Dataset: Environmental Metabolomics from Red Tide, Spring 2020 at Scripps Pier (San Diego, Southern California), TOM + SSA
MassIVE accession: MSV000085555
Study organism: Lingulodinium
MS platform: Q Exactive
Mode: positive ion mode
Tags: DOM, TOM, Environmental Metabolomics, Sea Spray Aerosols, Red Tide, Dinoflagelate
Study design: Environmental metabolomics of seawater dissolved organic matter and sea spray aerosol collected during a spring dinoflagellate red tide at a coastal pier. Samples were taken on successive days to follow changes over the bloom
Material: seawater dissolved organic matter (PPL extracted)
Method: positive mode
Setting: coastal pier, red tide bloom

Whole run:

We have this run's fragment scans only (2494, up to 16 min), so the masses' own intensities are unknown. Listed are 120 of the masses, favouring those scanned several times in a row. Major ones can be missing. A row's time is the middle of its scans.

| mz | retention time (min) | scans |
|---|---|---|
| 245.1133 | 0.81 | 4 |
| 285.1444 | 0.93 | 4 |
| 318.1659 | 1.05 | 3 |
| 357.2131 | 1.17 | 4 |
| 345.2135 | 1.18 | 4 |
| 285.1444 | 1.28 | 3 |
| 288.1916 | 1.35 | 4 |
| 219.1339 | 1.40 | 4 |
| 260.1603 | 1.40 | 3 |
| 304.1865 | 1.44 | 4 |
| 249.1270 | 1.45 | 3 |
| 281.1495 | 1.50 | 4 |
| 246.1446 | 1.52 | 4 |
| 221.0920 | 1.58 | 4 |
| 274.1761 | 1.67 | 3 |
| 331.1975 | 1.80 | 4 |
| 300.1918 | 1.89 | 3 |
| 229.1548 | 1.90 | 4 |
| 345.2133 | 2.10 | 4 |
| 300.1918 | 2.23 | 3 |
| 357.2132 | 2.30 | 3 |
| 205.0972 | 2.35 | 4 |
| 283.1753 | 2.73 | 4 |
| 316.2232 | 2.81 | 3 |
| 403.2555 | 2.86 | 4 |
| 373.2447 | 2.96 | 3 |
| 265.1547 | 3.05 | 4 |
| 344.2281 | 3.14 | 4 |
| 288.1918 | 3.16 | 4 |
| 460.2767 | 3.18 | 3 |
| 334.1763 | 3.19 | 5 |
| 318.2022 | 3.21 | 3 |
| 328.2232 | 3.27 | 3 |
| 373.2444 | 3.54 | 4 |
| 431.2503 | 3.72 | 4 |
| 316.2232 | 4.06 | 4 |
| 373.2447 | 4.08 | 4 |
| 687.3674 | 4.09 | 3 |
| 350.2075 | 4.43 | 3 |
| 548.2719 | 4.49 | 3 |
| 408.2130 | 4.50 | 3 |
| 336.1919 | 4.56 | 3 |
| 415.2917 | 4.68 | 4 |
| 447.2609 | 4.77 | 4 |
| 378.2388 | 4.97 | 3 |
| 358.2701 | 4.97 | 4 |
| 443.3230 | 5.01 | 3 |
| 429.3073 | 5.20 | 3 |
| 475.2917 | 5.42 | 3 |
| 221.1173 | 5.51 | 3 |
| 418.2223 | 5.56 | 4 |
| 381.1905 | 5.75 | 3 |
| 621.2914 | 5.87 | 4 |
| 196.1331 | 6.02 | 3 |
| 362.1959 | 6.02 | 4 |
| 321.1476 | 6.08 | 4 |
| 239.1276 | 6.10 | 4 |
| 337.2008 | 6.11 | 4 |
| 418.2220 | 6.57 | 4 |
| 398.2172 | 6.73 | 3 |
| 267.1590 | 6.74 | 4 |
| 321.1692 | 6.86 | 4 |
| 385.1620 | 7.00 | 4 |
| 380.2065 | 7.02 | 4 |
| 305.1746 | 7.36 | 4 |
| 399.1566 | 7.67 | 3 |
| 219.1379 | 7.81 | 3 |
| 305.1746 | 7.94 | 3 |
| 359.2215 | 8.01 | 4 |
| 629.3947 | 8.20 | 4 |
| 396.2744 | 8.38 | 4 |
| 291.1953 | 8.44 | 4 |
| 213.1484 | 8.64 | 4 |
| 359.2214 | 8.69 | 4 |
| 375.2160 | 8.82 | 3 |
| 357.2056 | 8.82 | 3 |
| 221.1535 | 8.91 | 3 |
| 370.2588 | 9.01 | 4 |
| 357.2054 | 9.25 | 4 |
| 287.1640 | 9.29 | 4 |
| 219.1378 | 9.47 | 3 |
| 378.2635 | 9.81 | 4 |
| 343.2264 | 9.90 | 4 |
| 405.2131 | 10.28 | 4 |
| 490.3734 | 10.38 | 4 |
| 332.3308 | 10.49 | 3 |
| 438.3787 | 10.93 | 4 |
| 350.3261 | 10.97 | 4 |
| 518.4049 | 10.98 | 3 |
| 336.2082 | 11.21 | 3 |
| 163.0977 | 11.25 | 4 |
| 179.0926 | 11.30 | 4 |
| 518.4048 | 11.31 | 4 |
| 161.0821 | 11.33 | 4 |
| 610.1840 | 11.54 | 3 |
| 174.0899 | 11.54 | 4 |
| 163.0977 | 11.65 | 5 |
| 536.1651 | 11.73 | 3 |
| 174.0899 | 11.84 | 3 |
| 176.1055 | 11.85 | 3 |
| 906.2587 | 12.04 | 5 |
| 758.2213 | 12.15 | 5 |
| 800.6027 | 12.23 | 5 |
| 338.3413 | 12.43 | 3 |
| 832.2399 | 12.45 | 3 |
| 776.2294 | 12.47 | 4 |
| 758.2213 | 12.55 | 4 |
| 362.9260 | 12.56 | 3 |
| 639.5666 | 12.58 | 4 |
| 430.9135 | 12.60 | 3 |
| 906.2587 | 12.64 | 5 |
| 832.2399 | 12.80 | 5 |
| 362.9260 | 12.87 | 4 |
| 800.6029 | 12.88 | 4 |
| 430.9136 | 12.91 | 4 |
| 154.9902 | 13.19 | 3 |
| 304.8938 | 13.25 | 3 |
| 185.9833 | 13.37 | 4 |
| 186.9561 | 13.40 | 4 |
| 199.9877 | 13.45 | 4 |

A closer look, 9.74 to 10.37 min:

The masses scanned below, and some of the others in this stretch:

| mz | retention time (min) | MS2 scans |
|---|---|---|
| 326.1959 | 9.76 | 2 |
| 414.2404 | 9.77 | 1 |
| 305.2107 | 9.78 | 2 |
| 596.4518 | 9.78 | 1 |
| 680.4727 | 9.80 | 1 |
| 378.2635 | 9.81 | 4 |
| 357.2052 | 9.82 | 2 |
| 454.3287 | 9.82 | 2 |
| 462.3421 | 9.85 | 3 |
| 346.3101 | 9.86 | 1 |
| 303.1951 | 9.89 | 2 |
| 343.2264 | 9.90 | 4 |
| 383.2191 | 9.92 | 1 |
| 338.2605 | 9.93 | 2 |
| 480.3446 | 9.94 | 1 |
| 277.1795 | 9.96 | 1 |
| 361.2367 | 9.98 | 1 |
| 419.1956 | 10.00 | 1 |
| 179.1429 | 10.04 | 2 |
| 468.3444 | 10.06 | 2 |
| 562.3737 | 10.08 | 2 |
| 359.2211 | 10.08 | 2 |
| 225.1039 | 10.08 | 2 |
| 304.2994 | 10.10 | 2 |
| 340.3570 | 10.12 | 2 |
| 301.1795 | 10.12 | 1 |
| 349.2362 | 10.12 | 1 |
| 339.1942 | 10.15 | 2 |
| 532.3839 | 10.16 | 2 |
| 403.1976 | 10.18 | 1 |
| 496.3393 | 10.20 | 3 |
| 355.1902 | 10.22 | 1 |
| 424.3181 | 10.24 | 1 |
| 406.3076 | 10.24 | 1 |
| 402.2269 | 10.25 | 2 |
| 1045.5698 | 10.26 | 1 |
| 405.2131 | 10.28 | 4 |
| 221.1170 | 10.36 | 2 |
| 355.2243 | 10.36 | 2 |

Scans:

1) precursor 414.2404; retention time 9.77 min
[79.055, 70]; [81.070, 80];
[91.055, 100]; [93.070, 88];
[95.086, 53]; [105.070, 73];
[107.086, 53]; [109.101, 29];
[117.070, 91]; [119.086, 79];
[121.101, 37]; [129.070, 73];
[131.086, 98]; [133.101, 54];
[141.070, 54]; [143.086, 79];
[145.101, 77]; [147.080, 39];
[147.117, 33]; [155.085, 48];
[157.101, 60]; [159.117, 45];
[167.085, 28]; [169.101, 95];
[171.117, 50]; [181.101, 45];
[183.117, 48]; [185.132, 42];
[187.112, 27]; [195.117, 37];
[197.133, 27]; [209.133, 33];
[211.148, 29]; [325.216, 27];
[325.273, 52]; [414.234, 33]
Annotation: By mass alone: 171.117 C13H15+, 169.101 C13H13+, 159.117 C12H15+, 157.101 C12H13+, 155.085 C12H11+, 147.117 C11H15+, 145.101 C11H13+, 143.086 C11H11+, 141.070 C11H9+, 133.101 C10H13+, 131.086 C10H11+, 129.070 C10H9+, 121.101 C9H13+, 119.086 C9H11+, 117.070 C9H9+, 109.101 C8H13+, 107.086 C8H11+, 105.070 C8H9+, 95.086 C7H11+, 93.070 C7H9+, 91.055 C7H7+, 81.070 C6H9+, 79.055 C6H7+. Candidate ion formulas, none certain: C21H37NO5P+ 0.25.

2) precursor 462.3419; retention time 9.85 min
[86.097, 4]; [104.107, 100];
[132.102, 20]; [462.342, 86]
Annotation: [M+H]+ of C24H47NO7; a weak lead is LDGCC 14:0, CCCCCCCCCCCCCC(=O)OCC(O)COC(OCC[N+](C)(C)C)C(=O)[O-] or something close to it. Confidence 0.63.
Assigned peaks: 462.342 C24H48NO7+ (precursor); 132.102 C6H14NO2+; 104.107 C5H14NO+

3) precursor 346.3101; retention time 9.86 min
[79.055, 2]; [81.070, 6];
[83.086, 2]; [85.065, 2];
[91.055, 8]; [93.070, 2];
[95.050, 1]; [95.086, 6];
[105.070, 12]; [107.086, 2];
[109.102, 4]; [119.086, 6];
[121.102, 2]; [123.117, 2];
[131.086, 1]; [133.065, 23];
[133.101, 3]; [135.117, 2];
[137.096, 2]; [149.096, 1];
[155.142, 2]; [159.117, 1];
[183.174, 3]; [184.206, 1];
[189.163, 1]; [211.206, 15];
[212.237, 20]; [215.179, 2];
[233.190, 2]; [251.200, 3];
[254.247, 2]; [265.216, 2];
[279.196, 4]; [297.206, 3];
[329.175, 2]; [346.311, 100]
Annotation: Composition C23H40NO+; not identified further. A better scan would help confirm this. Confidence 0.92.
Assigned peaks: 346.311 C23H40NO+ (precursor); 254.247 C16H32NO+ loss of C7H8; 233.190 C16H25O+; 215.179 C16H23+; 212.237 C14H30N+; 211.206 C14H27O+; 189.163 C14H21+; 184.206 C12H26N+; 183.174 C12H23O+; 159.117 C12H15+; 155.142 C10H19O+; 149.096 C10H13O+; 137.096 C9H13O+; 135.117 C10H15+; 133.101 C10H13+; 133.065 C9H9O+; 131.086 C10H11+; 123.117 C9H15+; 121.102 C9H13+; 119.086 C9H11+; 109.102 C8H13+; 107.086 C8H11+; 105.070 C8H9+; 95.086 C7H11+; 95.050 C6H7O+; 93.070 C7H9+; 91.055 C7H7+; 85.065 C5H9O+; 83.086 C6H11+; 81.070 C6H9+; 79.055 C6H7+
Chance of each structure for C23H40NO [M]+: CCCCCCCCCC(=O)CCCC[N+](C)(C)Cc1ccccc1 (in silico), p=0.10; none of these, p=0.90

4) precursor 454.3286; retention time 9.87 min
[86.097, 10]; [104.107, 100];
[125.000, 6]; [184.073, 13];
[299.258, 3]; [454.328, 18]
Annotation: Likely the lipid LPC O-14:0 (C22H48NO6P, [M+H]+). Confidence 0.79.
Assigned peaks: 454.328 C22H49NO6P+ (precursor); 184.073 C5H15NO4P+; 125.000 C2H6O4P+; 104.107 C5H14NO+; 86.097 C5H12N+

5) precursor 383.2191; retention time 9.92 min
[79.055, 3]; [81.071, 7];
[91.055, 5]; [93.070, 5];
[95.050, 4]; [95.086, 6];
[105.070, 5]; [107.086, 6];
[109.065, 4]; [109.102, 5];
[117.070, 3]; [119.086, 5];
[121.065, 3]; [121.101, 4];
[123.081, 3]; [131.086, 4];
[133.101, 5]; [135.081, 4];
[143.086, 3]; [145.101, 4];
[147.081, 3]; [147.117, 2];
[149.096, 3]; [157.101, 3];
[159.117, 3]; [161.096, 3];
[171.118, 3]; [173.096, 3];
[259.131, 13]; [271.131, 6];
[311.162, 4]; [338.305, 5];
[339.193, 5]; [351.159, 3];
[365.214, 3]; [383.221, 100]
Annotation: Likely formula C22H32O4 ([M+Na]+, ion C22H32NaO4+). Another ion of the same compound would help confirm this. Confidence 0.80.
Assigned peaks: 383.221 C22H32NaO4+ (precursor); 339.193 C20H28NaO3+ loss of C2H4O; 311.162 C18H24NaO3+ loss of C4H8O; 271.131 C15H20NaO3+; 259.131 C14H20NaO3+; 173.096 C12H13O+; 171.118 C13H15+; 161.096 C11H13O+; 159.117 C12H15+; 157.101 C12H13+; 149.096 C10H13O+; 147.117 C11H15+; 147.081 C10H11O+; 145.101 C11H13+; 143.086 C11H11+; 135.081 C9H11O+; 133.101 C10H13+; 131.086 C10H11+; 123.081 C8H11O+; 121.101 C9H13+; 121.065 C8H9O+; 119.086 C9H11+; 117.070 C9H9+; 109.102 C8H13+; 109.065 C7H9O+; 107.086 C8H11+; 105.070 C8H9+; 95.086 C7H11+; 95.050 C6H7O+; 93.070 C7H9+; 91.055 C7H7+; 81.071 C6H9+; 79.055 C6H7+

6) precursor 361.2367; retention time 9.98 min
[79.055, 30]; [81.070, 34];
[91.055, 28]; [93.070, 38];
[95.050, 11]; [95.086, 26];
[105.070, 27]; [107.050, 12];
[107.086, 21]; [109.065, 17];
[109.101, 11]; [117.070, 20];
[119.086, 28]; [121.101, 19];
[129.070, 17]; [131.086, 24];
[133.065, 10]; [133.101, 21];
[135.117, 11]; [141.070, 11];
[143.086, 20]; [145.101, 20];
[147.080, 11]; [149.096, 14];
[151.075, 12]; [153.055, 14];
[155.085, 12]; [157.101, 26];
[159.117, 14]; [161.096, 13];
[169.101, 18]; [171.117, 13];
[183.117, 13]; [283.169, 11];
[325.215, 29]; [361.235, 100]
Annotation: Elutes with scan 5, and together they fit one molecule, C22H32O4, as [M+Na]+ there and [M+H]+ here. From this scan alone: Neutral losses: 2 H2O to 325.215. Candidate ion formulas, none certain: C22H33O4+ 0.90. Under C22H33O4+: assigned ions: 325.215 C22H29O2+, 283.169 C19H23O2+, 183.117 C14H15+, 171.117 C13H15+, 169.101 C13H13+, 161.096 C11H13O+, 159.117 C12H15+, 157.101 C12H13+, 155.085 C12H11+, 153.055 C8H9O3+, 151.075 C9H11O2+, 149.096 C10H13O+, 147.080 C10H11O+, 145.101 C11H13+, 143.086 C11H11+, 141.070 C11H9+, 135.117 C10H15+, 133.101 C10H13+, 133.065 C9H9O+, 131.086 C10H11+, 129.070 C10H9+, 121.101 C9H13+, 119.086 C9H11+, 117.070 C9H9+, 109.101 C8H13+, 109.065 C7H9O+, 107.086 C8H11+, 107.050 C7H7O+, 105.070 C8H9+, 95.086 C7H11+, 95.050 C6H7O+, 93.070 C7H9+, 91.055 C7H7+, 81.070 C6H9+, 79.055 C6H7+.

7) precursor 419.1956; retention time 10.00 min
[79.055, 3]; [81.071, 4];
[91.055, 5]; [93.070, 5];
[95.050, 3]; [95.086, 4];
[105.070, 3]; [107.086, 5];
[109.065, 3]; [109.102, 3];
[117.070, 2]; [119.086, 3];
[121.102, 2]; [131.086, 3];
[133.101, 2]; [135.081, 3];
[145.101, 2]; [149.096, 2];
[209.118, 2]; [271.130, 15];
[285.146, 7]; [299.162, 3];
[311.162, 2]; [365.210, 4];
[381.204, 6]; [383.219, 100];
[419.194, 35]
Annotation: Likely formula C22H33ClO4 ([M+Na]+, ion C22H33ClNaO4+). Confidence 0.83.
Assigned peaks: 419.194 C22H33ClNaO4+ (precursor); 383.219 C22H32NaO4+ loss of HCl; 285.146 C16H22NaO3+; 271.130 C15H20NaO3+; 107.086 C8H11+; 93.070 C7H9+; 91.055 C7H7+

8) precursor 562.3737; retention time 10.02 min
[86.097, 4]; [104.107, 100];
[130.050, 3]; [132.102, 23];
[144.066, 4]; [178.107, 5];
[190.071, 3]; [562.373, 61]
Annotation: Best ion formula, uncertain: C32H52NO7+. Confidence 0.85.
Assigned peaks: 562.373 C32H52NO7+ (precursor); 178.107 C7H16NO4+; 144.066 C6H10NO3+; 132.102 C6H14NO2+; 104.107 C5H14NO+; 86.097 C5H12N+

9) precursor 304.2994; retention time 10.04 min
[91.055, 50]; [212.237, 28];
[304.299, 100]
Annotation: Benzododecinium, CCCCCCCCCCCC[N+](C)(C)Cc1ccccc1 or a close isomer (C21H38N, [M]+). Confidence 0.97.
Assigned peaks: 304.299 C21H38N+ (precursor); 212.237 C14H30N+ loss of C7H8; 91.055 C7H7+

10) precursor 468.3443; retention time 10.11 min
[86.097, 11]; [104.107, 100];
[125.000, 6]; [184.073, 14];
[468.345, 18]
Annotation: Likely the lipid LPC O-15:0 (C23H50NO6P, [M+H]+). Confidence 0.83.
Assigned peaks: 468.345 C23H51NO6P+ (precursor); 184.073 C5H15NO4P+; 125.000 C2H6O4P+; 104.107 C5H14NO+; 86.097 C5H12N+

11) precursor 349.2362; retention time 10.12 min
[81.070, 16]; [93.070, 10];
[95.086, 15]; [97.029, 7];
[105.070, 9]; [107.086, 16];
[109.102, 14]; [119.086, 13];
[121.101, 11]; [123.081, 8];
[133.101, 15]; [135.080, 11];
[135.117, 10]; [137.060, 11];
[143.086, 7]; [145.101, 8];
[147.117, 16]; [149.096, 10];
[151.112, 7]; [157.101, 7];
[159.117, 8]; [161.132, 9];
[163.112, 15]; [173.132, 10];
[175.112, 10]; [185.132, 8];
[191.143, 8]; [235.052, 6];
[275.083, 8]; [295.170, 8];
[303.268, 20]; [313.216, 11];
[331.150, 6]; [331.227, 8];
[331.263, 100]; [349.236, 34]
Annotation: Composition C21H33O4+; not identified further. Confidence 1.00.
Assigned peaks: 349.236 C21H33O4+ (precursor); 331.227 C21H31O3+ loss of H2O; 313.216 C21H29O2+ loss of 2 H2O; 191.143 C13H19O+; 185.132 C14H17+; 175.112 C12H15O+; 173.132 C13H17+; 163.112 C11H15O+; 161.132 C12H17+; 159.117 C12H15+; 157.101 C12H13+; 151.112 C10H15O+; 149.096 C10H13O+; 147.117 C11H15+; 145.101 C11H13+; 143.086 C11H11+; 137.060 C8H9O2+; 135.117 C10H15+; 135.080 C9H11O+; 133.101 C10H13+; 123.081 C8H11O+; 121.101 C9H13+; 119.086 C9H11+; 109.102 C8H13+; 107.086 C8H11+; 105.070 C8H9+; 97.029 C5H5O2+; 95.086 C7H11+; 93.070 C7H9+; 81.070 C6H9+

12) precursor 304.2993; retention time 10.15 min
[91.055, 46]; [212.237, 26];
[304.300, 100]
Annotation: Benzododecinium, CCCCCCCCCCCC[N+](C)(C)Cc1ccccc1 or a close isomer (C21H38N, [M]+). Confidence 0.97. Likely class: Benzene and substituted derivatives.
Assigned peaks: 304.300 C21H38N+ (precursor); 212.237 C14H30N+ loss of C7H8; 91.055 C7H7+

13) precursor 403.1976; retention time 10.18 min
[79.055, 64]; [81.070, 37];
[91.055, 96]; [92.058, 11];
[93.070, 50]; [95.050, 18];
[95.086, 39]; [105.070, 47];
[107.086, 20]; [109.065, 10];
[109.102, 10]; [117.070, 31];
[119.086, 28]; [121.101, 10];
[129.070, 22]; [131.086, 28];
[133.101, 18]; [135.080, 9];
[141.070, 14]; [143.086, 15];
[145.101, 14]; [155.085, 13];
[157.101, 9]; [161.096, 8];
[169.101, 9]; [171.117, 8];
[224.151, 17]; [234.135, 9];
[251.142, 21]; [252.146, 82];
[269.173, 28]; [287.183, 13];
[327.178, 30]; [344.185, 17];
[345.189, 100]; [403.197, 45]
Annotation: By mass alone: 171.117 C13H15+, 169.101 C13H13+, 157.101 C12H13+, 155.085 C12H11+, 145.101 C11H13+, 143.086 C11H11+, 141.070 C11H9+, 135.080 C9H11O+, 133.101 C10H13+, 131.086 C10H11+, 129.070 C10H9+, 121.101 C9H13+, 119.086 C9H11+, 117.070 C9H9+, 109.102 C8H13+, 109.065 C7H9O+, 107.086 C8H11+, 105.070 C8H9+, 95.086 C7H11+, 95.050 C6H7O+, 93.070 C7H9+, 91.055 C7H7+, 81.070 C6H9+, 79.055 C6H7+.

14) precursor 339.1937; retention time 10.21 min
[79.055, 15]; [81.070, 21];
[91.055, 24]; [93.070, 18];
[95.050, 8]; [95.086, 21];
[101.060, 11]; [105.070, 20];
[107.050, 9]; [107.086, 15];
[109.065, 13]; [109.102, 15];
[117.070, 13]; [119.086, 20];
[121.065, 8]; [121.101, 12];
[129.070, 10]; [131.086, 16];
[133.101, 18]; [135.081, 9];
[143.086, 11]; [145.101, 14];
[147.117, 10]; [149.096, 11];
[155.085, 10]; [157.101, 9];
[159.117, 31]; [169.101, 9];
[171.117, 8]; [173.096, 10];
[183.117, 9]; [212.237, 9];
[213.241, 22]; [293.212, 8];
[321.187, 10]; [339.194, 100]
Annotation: Best ion formula, uncertain: C22H27O3+. A better scan would help confirm this. Confidence 0.75.
Assigned peaks: 339.194 C22H27O3+ (precursor); 183.117 C14H15+; 173.096 C12H13O+; 171.117 C13H15+; 169.101 C13H13+; 159.117 C12H15+; 157.101 C12H13+; 155.085 C12H11+; 149.096 C10H13O+; 147.117 C11H15+; 145.101 C11H13+; 143.086 C11H11+; 135.081 C9H11O+; 133.101 C10H13+; 131.086 C10H11+; 129.070 C10H9+; 121.101 C9H13+; 121.065 C8H9O+; 119.086 C9H11+; 117.070 C9H9+; 109.102 C8H13+; 109.065 C7H9O+; 107.086 C8H11+; 107.050 C7H7O+; 105.070 C8H9+; 101.060 C5H9O2+; 95.086 C7H11+; 95.050 C6H7O+; 93.070 C7H9+; 91.055 C7H7+; 81.070 C6H9+; 79.055 C6H7+

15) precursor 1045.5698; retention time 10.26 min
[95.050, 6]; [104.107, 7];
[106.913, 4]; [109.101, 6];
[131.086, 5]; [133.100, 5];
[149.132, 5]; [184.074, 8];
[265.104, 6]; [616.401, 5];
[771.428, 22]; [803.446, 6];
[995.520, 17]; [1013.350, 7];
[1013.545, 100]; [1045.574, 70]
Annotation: Likely formula C54H86O18 ([M+Na]+, ion C54H86NaO18+). Another ion of the same compound would help confirm this. Confidence 0.88.
Assigned peaks: 1045.574 C54H86NaO18+ (precursor); 1013.545 C53H82NaO17+ loss of CH4O; 803.446 C40H67O16+; 771.428 C41H64NaO12+; 265.104 C12H18NaO5+; 149.132 C11H17+; 133.100 C10H13+; 131.086 C10H11+; 109.101 C8H13+; 95.050 C6H7O+

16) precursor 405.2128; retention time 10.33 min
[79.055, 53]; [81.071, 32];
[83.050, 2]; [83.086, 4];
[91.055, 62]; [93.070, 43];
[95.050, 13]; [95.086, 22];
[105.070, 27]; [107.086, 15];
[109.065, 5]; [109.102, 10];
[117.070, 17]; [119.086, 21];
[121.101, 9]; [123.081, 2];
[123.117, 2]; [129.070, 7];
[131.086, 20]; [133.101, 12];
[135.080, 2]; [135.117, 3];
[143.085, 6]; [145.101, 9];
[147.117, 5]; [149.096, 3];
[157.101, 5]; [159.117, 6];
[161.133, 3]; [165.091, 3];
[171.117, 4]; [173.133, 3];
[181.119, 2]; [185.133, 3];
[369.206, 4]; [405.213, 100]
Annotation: By mass alone: 171.117 C13H15+, 159.117 C12H15+, 157.101 C12H13+, 147.117 C11H15+, 145.101 C11H13+, 143.085 C11H11+, 133.101 C10H13+, 131.086 C10H11+, 129.070 C10H9+, 121.101 C9H13+, 119.086 C9H11+, 117.070 C9H9+, 109.102 C8H13+, 109.065 C7H9O+, 107.086 C8H11+, 105.070 C8H9+, 95.086 C7H11+, 95.050 C6H7O+, 93.070 C7H9+, 91.055 C7H7+, 83.086 C6H11+, 81.071 C6H9+, 79.055 C6H7+. Candidate ion formulas, none certain: C19H33O9+ 0.43.

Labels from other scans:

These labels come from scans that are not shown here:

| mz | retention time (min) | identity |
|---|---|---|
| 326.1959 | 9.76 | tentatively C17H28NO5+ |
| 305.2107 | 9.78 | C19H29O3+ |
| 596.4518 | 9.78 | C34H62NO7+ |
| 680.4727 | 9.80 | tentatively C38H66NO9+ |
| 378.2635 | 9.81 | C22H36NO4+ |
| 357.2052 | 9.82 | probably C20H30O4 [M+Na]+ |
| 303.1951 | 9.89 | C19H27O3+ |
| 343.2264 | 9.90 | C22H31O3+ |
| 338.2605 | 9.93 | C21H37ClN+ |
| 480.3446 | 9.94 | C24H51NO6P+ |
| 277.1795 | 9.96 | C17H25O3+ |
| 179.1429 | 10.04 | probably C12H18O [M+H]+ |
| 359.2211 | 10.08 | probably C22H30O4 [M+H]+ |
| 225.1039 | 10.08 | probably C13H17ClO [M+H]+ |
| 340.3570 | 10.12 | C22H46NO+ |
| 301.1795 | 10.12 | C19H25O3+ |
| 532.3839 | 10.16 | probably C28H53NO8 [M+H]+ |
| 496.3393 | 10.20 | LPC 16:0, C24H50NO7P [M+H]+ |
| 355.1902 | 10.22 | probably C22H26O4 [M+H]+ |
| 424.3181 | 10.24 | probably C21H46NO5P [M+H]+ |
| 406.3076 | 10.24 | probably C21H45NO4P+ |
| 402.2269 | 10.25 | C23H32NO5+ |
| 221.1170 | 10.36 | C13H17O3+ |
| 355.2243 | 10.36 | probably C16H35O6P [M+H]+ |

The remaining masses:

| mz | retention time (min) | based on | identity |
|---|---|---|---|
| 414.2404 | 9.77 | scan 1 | no label |
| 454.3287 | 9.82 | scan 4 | likely LPC O-14:0, C22H48NO6P [M+H]+ |
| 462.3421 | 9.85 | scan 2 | tentatively LDGCC 14:0 or an isomer, C24H47NO7 [M+H]+ |
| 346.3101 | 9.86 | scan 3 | probably C23H40NO+ |
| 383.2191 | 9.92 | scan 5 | probably C22H32O4 [M+Na]+ |
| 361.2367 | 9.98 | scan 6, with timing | probably [M+H]+ of the molecule that gives 383.2191 (C22H32O4) |
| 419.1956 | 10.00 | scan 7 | probably C22H33ClO4 [M+Na]+ |
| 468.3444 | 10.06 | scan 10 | likely LPC O-15:0, C23H50NO6P [M+H]+ |
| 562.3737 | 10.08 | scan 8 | tentatively C32H52NO7+ |
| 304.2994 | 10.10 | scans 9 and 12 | Benzododecinium or an isomer, C21H38N [M]+, usually a lab contaminant |
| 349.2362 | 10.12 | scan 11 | C21H33O4+ |
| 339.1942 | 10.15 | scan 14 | tentatively C22H27O3+ |
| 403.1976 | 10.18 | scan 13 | no label |
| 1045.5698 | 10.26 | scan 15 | probably C54H86O18 [M+Na]+ |
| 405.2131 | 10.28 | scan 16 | no label |

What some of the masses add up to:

- At 9.92 min, 2 masses probably come from one molecule, C22H32O4: 383.2191 [M+Na]+ and 361.2367 [M+H]+.